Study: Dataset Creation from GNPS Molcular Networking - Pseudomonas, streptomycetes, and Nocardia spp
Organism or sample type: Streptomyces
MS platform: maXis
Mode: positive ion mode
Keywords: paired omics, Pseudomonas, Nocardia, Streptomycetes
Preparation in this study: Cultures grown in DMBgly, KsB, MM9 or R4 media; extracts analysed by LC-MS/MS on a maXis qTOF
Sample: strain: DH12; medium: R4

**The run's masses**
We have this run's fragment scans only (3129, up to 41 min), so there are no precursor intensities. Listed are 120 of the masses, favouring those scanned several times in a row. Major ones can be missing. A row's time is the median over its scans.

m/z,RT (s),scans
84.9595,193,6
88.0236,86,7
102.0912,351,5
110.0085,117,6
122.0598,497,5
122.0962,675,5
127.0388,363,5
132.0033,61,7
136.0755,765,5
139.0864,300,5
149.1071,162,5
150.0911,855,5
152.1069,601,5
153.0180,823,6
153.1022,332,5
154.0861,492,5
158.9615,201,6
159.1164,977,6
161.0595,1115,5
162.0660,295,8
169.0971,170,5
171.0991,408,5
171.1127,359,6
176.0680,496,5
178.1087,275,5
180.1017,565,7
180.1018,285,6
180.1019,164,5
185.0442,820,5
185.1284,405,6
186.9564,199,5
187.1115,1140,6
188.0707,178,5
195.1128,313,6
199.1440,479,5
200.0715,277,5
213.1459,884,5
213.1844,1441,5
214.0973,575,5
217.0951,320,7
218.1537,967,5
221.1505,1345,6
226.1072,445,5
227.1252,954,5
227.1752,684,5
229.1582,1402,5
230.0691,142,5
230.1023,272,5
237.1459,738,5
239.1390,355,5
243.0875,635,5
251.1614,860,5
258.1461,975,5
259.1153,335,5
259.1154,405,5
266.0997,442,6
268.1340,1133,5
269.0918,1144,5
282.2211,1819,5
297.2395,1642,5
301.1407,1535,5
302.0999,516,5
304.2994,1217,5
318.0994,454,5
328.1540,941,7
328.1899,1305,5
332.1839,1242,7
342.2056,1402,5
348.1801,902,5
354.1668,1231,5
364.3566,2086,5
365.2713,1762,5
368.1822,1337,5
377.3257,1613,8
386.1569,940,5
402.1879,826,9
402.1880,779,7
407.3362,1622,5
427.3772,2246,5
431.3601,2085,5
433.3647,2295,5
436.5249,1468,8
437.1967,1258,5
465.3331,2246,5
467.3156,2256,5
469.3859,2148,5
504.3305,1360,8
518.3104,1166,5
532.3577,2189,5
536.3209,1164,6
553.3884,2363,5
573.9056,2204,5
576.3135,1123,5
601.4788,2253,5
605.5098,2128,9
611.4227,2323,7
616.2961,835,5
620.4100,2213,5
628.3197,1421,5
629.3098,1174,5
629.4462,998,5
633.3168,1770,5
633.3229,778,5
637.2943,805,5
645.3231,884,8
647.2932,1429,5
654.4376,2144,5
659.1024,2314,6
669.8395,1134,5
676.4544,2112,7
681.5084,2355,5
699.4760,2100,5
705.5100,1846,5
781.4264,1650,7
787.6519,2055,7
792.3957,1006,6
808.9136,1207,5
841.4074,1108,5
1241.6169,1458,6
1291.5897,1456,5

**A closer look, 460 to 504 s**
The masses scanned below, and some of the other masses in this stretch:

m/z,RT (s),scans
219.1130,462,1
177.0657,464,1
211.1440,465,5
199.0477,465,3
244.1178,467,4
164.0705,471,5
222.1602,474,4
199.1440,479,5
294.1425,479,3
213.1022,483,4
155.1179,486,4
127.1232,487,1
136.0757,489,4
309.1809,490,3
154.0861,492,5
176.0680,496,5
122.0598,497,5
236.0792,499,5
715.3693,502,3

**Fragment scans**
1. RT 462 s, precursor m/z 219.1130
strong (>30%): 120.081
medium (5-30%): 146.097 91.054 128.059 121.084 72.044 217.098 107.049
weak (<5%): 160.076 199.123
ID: Composition C12H15N2O2+; not identified further. Confidence 1.00. Class: Carboxylic acids and derivatives.
Annotated peaks:
- m/z 160.076 C10H10NO+ loss of C2H5NO
- m/z 146.097 C10H12N+ loss of C2H3NO2
- m/z 120.081 C8H10N+ loss of C4H5NO2
- m/z 107.049 C7H7O+
- m/z 91.054 C7H7+
- m/z 72.044 C3H6NO+
Structure candidates for C12H14N2O2 [M+H]+, most likely first:
- 0.46 Cyclo(L-Phe-Ala), CC1NC(=O)C(Cc2ccccc2)NC1=O
- 0.54 other

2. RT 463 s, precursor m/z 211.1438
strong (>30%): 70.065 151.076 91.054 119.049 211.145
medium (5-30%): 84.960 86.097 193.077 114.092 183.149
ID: Tentatively Cyclo(proline-leucine), CC(C)CC1NC(=O)C2CCCN2C1=O or a related isomer (C11H18N2O2, [M+H]+). Confidence 0.52. Class: Carboxylic acids and derivatives.
Annotated peaks:
- m/z 211.145 C11H19N2O2+ precursor
- m/z 183.149 C10H19N2O+ loss of CO
- m/z 151.076 C9H11O2+ loss of C2H8N2
- m/z 119.049 C8H7O+
- m/z 114.092 C6H12NO+ loss of C5H7NO
- m/z 91.054 C7H7+
- m/z 86.097 C5H12N+
- m/z 70.065 C4H8N+
Structure candidates for C11H18N2O2 [M+H]+, most likely first:
- 0.19 Cyclo(proline-leucine), CC(C)CC1NC(=O)C2CCCN2C1=O
- 0.81 other

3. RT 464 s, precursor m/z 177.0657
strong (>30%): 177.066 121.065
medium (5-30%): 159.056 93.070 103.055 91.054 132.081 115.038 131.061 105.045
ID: Composition C9H9N2O2+; not identified further. Confidence 0.98.
Annotated peaks:
- m/z 177.066 C9H9N2O2+ precursor
- m/z 159.056 C9H7N2O+ loss of H2O
- m/z 131.061 C8H7N2+ loss of CH2O2
- m/z 121.065 C8H9O+ loss of CN2O
- m/z 105.045 C6H5N2+ loss of C3H4O2
- m/z 103.055 C8H7+ loss of CH2N2O2
- m/z 93.070 C7H9+ loss of C2N2O2
- m/z 91.054 C7H7+ loss of C2H2N2O2

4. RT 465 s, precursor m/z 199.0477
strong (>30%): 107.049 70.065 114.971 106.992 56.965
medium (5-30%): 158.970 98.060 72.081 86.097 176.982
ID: Composition C9H8N2NaO2+; not identified further. This ion alone may not settle the call. Much of the strong signal is not assigned to this ion.

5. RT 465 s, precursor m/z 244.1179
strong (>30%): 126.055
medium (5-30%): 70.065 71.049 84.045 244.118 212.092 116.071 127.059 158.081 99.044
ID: Tentative composition C11H18NO5+. Confidence 0.66.
Annotated peaks:
- m/z 244.118 C11H18NO5+ precursor
- m/z 212.092 C10H14NO4+ loss of CH4O
- m/z 158.081 C7H12NO3+ loss of C4H6O2
- m/z 126.055 C6H8NO2+
- m/z 116.071 C5H10NO2+
- m/z 99.044 C5H7O2+
- m/z 84.045 C4H6NO+
- m/z 71.049 C4H7O+
- m/z 70.065 C4H8N+

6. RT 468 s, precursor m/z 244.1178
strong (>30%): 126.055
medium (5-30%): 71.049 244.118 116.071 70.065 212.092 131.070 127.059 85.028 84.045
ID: Tentative composition C11H18NO5+. Confidence 0.66.
Annotated peaks:
- m/z 244.118 C11H18NO5+ precursor
- m/z 212.092 C10H14NO4+ loss of CH4O
- m/z 131.070 C6H11O3+
- m/z 126.055 C6H8NO2+
- m/z 116.071 C5H10NO2+
- m/z 85.028 C4H5O2+
- m/z 84.045 C4H6NO+
- m/z 71.049 C4H7O+
- m/z 70.065 C4H8N+

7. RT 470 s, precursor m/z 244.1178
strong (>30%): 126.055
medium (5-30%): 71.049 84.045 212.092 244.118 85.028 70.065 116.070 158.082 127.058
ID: Tentative composition C11H18NO5+. Confidence 0.66.
Annotated peaks:
- m/z 244.118 C11H18NO5+ precursor
- m/z 212.092 C10H14NO4+ loss of CH4O
- m/z 158.082 C7H12NO3+ loss of C4H6O2
- m/z 126.055 C6H8NO2+
- m/z 116.070 C5H10NO2+
- m/z 85.028 C4H5O2+
- m/z 84.045 C4H6NO+
- m/z 71.049 C4H7O+
- m/z 70.065 C4H8N+

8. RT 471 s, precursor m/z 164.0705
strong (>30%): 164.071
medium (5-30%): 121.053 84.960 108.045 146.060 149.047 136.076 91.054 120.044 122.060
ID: Likely formula C9H9NO2 ([M+H]+, ion C9H10NO2+). Confidence 0.91.
Annotated peaks:
- m/z 164.071 C9H10NO2+ precursor
- m/z 149.047 C8H7NO2+•
- m/z 146.060 C9H8NO+ loss of H2O
- m/z 136.076 C8H10NO+ loss of CO
- m/z 122.060 C7H8NO+ loss of C2H2O
- m/z 121.053 C7H7NO+•
- m/z 120.044 C7H6NO+ loss of C2H4O
- m/z 108.045 C6H6NO+ loss of C3H4O
- m/z 91.054 C7H7+ loss of C2H3NO2
Structure candidates for C9H9NO2 [M+H]+, most likely first:
- 0.18 3,4-dihydro-2H-quinolizine-1,6-dione, O=C1CCCn2c1cccc2=O
- 0.14 3-hydroxy-5-methyl-5,6-dihydrocyclopenta[b]pyridin-7-one, CC1CC(=O)c2ncc(O)cc21
- 0.68 other

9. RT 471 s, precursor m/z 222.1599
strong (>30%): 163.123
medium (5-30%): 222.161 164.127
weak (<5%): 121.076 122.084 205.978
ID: Likely formula C12H19N3O ([M+H]+, ion C12H20N3O+). Confidence 0.96.
Annotated peaks:
- m/z 222.161 C12H20N3O+ precursor
- m/z 163.123 C10H15N2+ loss of C2H5NO

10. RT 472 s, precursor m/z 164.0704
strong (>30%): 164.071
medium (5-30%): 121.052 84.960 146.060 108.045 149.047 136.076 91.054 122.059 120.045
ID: Likely formula C9H9NO2 ([M+H]+, ion C9H10NO2+). Confidence 0.85.
Annotated peaks:
- m/z 164.071 C9H10NO2+ precursor
- m/z 149.047 C8H7NO2+•
- m/z 146.060 C9H8NO+ loss of H2O
- m/z 136.076 C8H10NO+ loss of CO
- m/z 122.059 C7H8NO+ loss of C2H2O
- m/z 121.052 C7H7NO+•
- m/z 120.045 C7H6NO+ loss of C2H4O
- m/z 108.045 C6H6NO+ loss of C3H4O
- m/z 91.054 C7H7+ loss of C2H3NO2

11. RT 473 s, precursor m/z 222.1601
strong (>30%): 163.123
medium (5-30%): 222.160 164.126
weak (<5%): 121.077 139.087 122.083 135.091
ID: Likely formula C12H19N3O ([M+H]+, ion C12H20N3O+). Confidence 0.97.
Annotated peaks:
- m/z 222.160 C12H20N3O+ precursor
- m/z 163.123 C10H15N2+ loss of C2H5NO
- m/z 121.077 C7H9N2+

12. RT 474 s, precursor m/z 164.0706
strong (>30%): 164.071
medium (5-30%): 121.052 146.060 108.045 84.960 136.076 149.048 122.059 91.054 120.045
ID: Likely formula C9H9NO2 ([M+H]+, ion C9H10NO2+). Confidence 0.85.
Annotated peaks:
- m/z 164.071 C9H10NO2+ precursor
- m/z 149.048 C8H7NO2+•
- m/z 146.060 C9H8NO+ loss of H2O
- m/z 136.076 C8H10NO+ loss of CO
- m/z 121.052 C7H7NO+•
- m/z 120.045 C7H6NO+ loss of C2H4O
- m/z 108.045 C6H6NO+ loss of C3H4O
- m/z 91.054 C7H7+ loss of C2H3NO2

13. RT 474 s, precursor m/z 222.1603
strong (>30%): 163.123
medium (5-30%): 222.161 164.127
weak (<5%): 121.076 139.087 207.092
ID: Likely formula C12H19N3O ([M+H]+, ion C12H20N3O+). Confidence 0.96.
Annotated peaks:
- m/z 222.161 C12H20N3O+ precursor
- m/z 163.123 C10H15N2+ loss of C2H5NO
- m/z 121.076 C7H9N2+

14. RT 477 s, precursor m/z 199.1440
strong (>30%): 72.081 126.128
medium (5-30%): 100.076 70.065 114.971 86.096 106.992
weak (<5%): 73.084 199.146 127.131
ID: Composition C10H19N2O2+; not identified further. Confidence 1.00.
Annotated peaks:
- m/z 199.146 C10H19N2O2+ precursor
- m/z 126.128 C8H16N+ loss of C2H3NO2
- m/z 100.076 C5H10NO+ loss of C5H9NO
- m/z 86.096 C5H12N+
- m/z 72.081 C4H10N+
- m/z 70.065 C4H8N+

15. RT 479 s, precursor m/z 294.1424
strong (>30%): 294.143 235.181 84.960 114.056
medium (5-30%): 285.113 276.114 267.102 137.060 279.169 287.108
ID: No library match. No confident formula. Fragments with one fitting formula: 137.060 C8H9O2+.

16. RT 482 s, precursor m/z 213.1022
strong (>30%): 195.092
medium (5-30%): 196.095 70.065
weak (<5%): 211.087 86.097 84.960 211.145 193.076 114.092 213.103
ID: Likely formula C13H12N2O ([M+H]+, ion C13H13N2O+). Confidence 0.97.
Annotated peaks:
- m/z 213.103 C13H13N2O+ precursor
- m/z 195.092 C13H11N2+ loss of H2O
- m/z 70.065 C4H8N+
Structure candidates for C13H12N2O [M+H]+, most likely first:
- 0.24 Cordysinin C, CC(O)c1nccc2c1[nH]c1ccccc12
- 0.17 2-(9H-beta-Carbolin-1-yl)ethanol, OCCc1nccc2c1[nH]c1ccccc12
- 0.06 2-(1H-perimidin-2-yl)ethanol, OCCC1=Nc2cccc3cccc(c23)N1
- 0.05 1-(1H-perimidin-2-yl)ethanol, CC(O)C1=Nc2cccc3cccc(c23)N1
- 0.48 other

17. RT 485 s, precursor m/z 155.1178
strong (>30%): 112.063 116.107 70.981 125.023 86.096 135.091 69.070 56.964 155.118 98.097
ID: Likely formula C8H14N2O ([M+H]+, ion C8H15N2O+).

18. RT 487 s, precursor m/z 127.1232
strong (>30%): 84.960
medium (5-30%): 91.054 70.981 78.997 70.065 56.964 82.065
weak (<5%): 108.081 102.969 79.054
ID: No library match. No confident formula. Fragments with one fitting formula: 82.065 C5H8N+, 70.065 C4H8N+.

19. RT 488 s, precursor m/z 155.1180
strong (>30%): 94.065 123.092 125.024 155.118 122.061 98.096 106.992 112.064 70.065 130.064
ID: Likely formula C8H14N2O ([M+H]+, ion C8H15N2O+). Confidence 0.77.
Annotated peaks:
- m/z 155.118 C8H15N2O+ precursor
- m/z 123.092 C7H11N2+ loss of CH4O
- m/z 98.096 C6H12N+ loss of C2H3NO
- m/z 94.065 C6H8N+ loss of C2H7NO
- m/z 70.065 C4H8N+ loss of C4H7NO
Structure candidates for C8H14N2O [M+H]+, most likely first:
- 0.47 Milameline, CON=CC1=CCCN(C)C1
- 0.03 2,9-diazaspiro[4.5]decan-3-one, O=C1CC2(CCCNC2)CN1
- 0.50 other

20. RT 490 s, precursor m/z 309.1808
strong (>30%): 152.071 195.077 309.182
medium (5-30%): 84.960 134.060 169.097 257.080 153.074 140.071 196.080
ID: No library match. Formula candidates: C16H25N2O4+, score 0.87. Top candidate: [M+H]+ of C16H24N2O4. Under C16H25N2O4+: peaks explained: 195.077 C9H11N2O3+, 169.097 C8H13N2O2+, 152.071 C8H10NO2+, 140.071 C7H10NO2+, 134.060 C8H8NO+.

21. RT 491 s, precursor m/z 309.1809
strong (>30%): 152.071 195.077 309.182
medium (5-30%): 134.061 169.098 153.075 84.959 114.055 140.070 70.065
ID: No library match. Formula candidates: C16H25N2O4+, score 0.85. Top candidate: [M+H]+ of C16H24N2O4. Under C16H25N2O4+: fragment formulas: 195.077 C9H11N2O3+, 169.098 C8H13N2O2+, 152.071 C8H10NO2+, 140.070 C7H10NO2+, 134.061 C8H8NO+, 114.055 C5H8NO2+, 70.065 C4H8N+.

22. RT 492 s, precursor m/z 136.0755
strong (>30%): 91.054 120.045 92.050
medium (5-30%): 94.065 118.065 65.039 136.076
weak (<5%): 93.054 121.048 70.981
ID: Composition C8H10NO+; not identified further. Confidence 1.00.
Annotated peaks:
- m/z 136.076 C8H10NO+ precursor
- m/z 120.045 C7H6NO+ loss of CH4
- m/z 118.065 C8H8N+ loss of H2O
- m/z 94.065 C6H8N+ loss of C2H2O
- m/z 92.050 C6H6N+ loss of C2H4O
- m/z 91.054 C7H7+ loss of CH3NO
- m/z 65.039 C5H5+ loss of C3H5NO

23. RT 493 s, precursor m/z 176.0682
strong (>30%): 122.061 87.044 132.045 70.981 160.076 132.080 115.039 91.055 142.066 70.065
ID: Composition C8H11NNaO2+; not identified further. This ion alone may not settle the call.

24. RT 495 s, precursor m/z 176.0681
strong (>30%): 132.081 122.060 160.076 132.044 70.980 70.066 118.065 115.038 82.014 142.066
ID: Composition C8H11NNaO2+; not identified further. This ion alone may not settle the call.

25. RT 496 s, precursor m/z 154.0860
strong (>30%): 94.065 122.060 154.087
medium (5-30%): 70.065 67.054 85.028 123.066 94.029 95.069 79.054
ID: Likely formula C8H11NO2 ([M+H]+, ion C8H12NO2+). Confidence 0.97.
Annotated peaks:
- m/z 154.087 C8H12NO2+ precursor
- m/z 122.060 C7H8NO+ loss of CH4O
- m/z 94.065 C6H8N+ loss of C2H4O2
- m/z 94.029 C5H4NO+ loss of C3H8O
- m/z 85.028 C4H5O2+ loss of C4H7N
- m/z 79.054 C6H7+ loss of C2H5NO2
- m/z 70.065 C4H8N+ loss of C4H4O2
- m/z 67.054 C5H7+ loss of C3H5NO2
Structure candidates for C8H11NO2 [M+H]+, most likely first:
- 0.43 methyl 3-pyrrolidin-2-ylprop-2-ynoate, COC(=O)C#CC1CCCN1
- 0.03 1-methoxy-5,6,7,8-tetrahydropyrrolizin-3-one, COC1=CC(=O)N2CCCC12
- 0.54 other

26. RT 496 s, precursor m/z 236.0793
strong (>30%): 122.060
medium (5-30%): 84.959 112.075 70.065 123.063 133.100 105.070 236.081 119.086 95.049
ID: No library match. No confident formula. Fragments with one fitting formula: 105.070 C8H9+, 95.049 C6H7O+.

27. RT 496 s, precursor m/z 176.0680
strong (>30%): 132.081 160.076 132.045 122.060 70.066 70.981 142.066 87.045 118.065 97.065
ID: Appears at about the same time as scan 25, and the two masses fit one molecule, C8H11NO2, as [M+H]+ there and [M+Na]+ here. So this ion is probably C8H11NNaO2+.

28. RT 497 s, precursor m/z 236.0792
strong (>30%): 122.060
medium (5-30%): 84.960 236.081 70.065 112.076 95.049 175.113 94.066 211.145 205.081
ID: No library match. No confident formula. Fragments with one fitting formula: 112.076 C6H10NO+, 95.049 C6H7O+, 94.066 C6H8N+, 70.065 C4H8N+.

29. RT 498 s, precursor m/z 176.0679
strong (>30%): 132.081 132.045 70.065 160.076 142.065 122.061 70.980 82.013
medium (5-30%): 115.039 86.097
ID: Appears at about the same time as scan 25, and the two masses fit one molecule, C8H11NO2, as [M+H]+ there and [M+Na]+ here. That would make the ion C8H11NNaO2+.

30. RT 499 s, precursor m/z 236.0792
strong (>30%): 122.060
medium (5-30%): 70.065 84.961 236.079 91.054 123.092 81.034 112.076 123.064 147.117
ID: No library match. No confident formula. Fragments with one fitting formula: 123.092 C7H11N2+, 112.076 C6H10NO+, 91.054 C7H7+, 81.034 C5H5O+, 70.065 C4H8N+.

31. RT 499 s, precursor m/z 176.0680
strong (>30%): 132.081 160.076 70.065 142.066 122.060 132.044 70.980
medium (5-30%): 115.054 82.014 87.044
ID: Elutes with scan 25, and together they fit one molecule, C8H11NO2, as [M+H]+ there and [M+Na]+ here. The ion is then C8H11NNaO2+.

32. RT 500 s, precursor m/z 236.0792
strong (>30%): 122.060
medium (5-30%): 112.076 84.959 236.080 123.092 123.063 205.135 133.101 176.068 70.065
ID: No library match. No confident formula. Fragments with one fitting formula: 123.092 C7H11N2+, 112.076 C6H10NO+, 70.065 C4H8N+.

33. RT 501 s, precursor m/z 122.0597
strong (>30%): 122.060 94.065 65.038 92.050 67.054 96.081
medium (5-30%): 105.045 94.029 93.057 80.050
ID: Composition C7H8NO+; not identified further. Confidence 1.00.
Annotated peaks:
- m/z 94.065 C6H8N+ loss of CO
- m/z 94.029 C5H4NO+ loss of C2H4
- m/z 93.057 C6H7N+•
- m/z 92.050 C6H6N+ loss of CH2O
- m/z 80.050 C5H6N+ loss of C2H2O
- m/z 67.054 C5H7+ loss of C2HNO
- m/z 65.038 C5H5+ loss of C2H3NO

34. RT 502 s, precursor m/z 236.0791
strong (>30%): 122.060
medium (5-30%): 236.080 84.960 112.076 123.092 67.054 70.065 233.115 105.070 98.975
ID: Likely formula C12H11N3O ([M+Na]+, ion C12H11N3NaO+). This ion alone may not settle the call. Confidence 0.75.
Annotated peaks:
- m/z 236.080 C12H11N3NaO+ precursor
- m/z 122.060 C7H8NO+
- m/z 105.070 C8H9+
- m/z 70.065 C4H8N+
- m/z 67.054 C5H7+

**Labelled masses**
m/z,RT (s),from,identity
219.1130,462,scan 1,C12H15N2O2+
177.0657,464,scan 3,C9H9N2O2+
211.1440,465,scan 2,"tentatively Cyclo(proline-leucine) or an isomer, C11H18N2O2 [M+H]+"
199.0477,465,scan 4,probably C9H8N2NaO2+ (the spectrum may be mixed)
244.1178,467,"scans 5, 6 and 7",tentatively C11H18NO5+
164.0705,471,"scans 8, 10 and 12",probably C9H9NO2 [M+H]+
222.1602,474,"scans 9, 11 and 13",probably C12H19N3O [M+H]+
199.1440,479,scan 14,C10H19N2O2+
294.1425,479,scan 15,unassigned
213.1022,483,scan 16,probably C13H12N2O [M+H]+
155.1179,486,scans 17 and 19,probably C8H14N2O [M+H]+
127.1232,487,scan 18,unassigned
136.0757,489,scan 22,C8H10NO+
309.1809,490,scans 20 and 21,unassigned
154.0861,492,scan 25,probably C8H11NO2 [M+H]+
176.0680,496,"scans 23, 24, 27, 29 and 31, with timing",probably [M+Na]+ of the molecule that gives 154.0861 (C8H11NO2)
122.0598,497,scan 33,C7H8NO+
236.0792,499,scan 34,probably C12H11N3O [M+Na]+
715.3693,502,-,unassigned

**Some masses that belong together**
- At 492 s, 2 masses probably come from one molecule, C8H11NO2: 154.0861 [M+H]+ and 176.0680 [M+Na]+.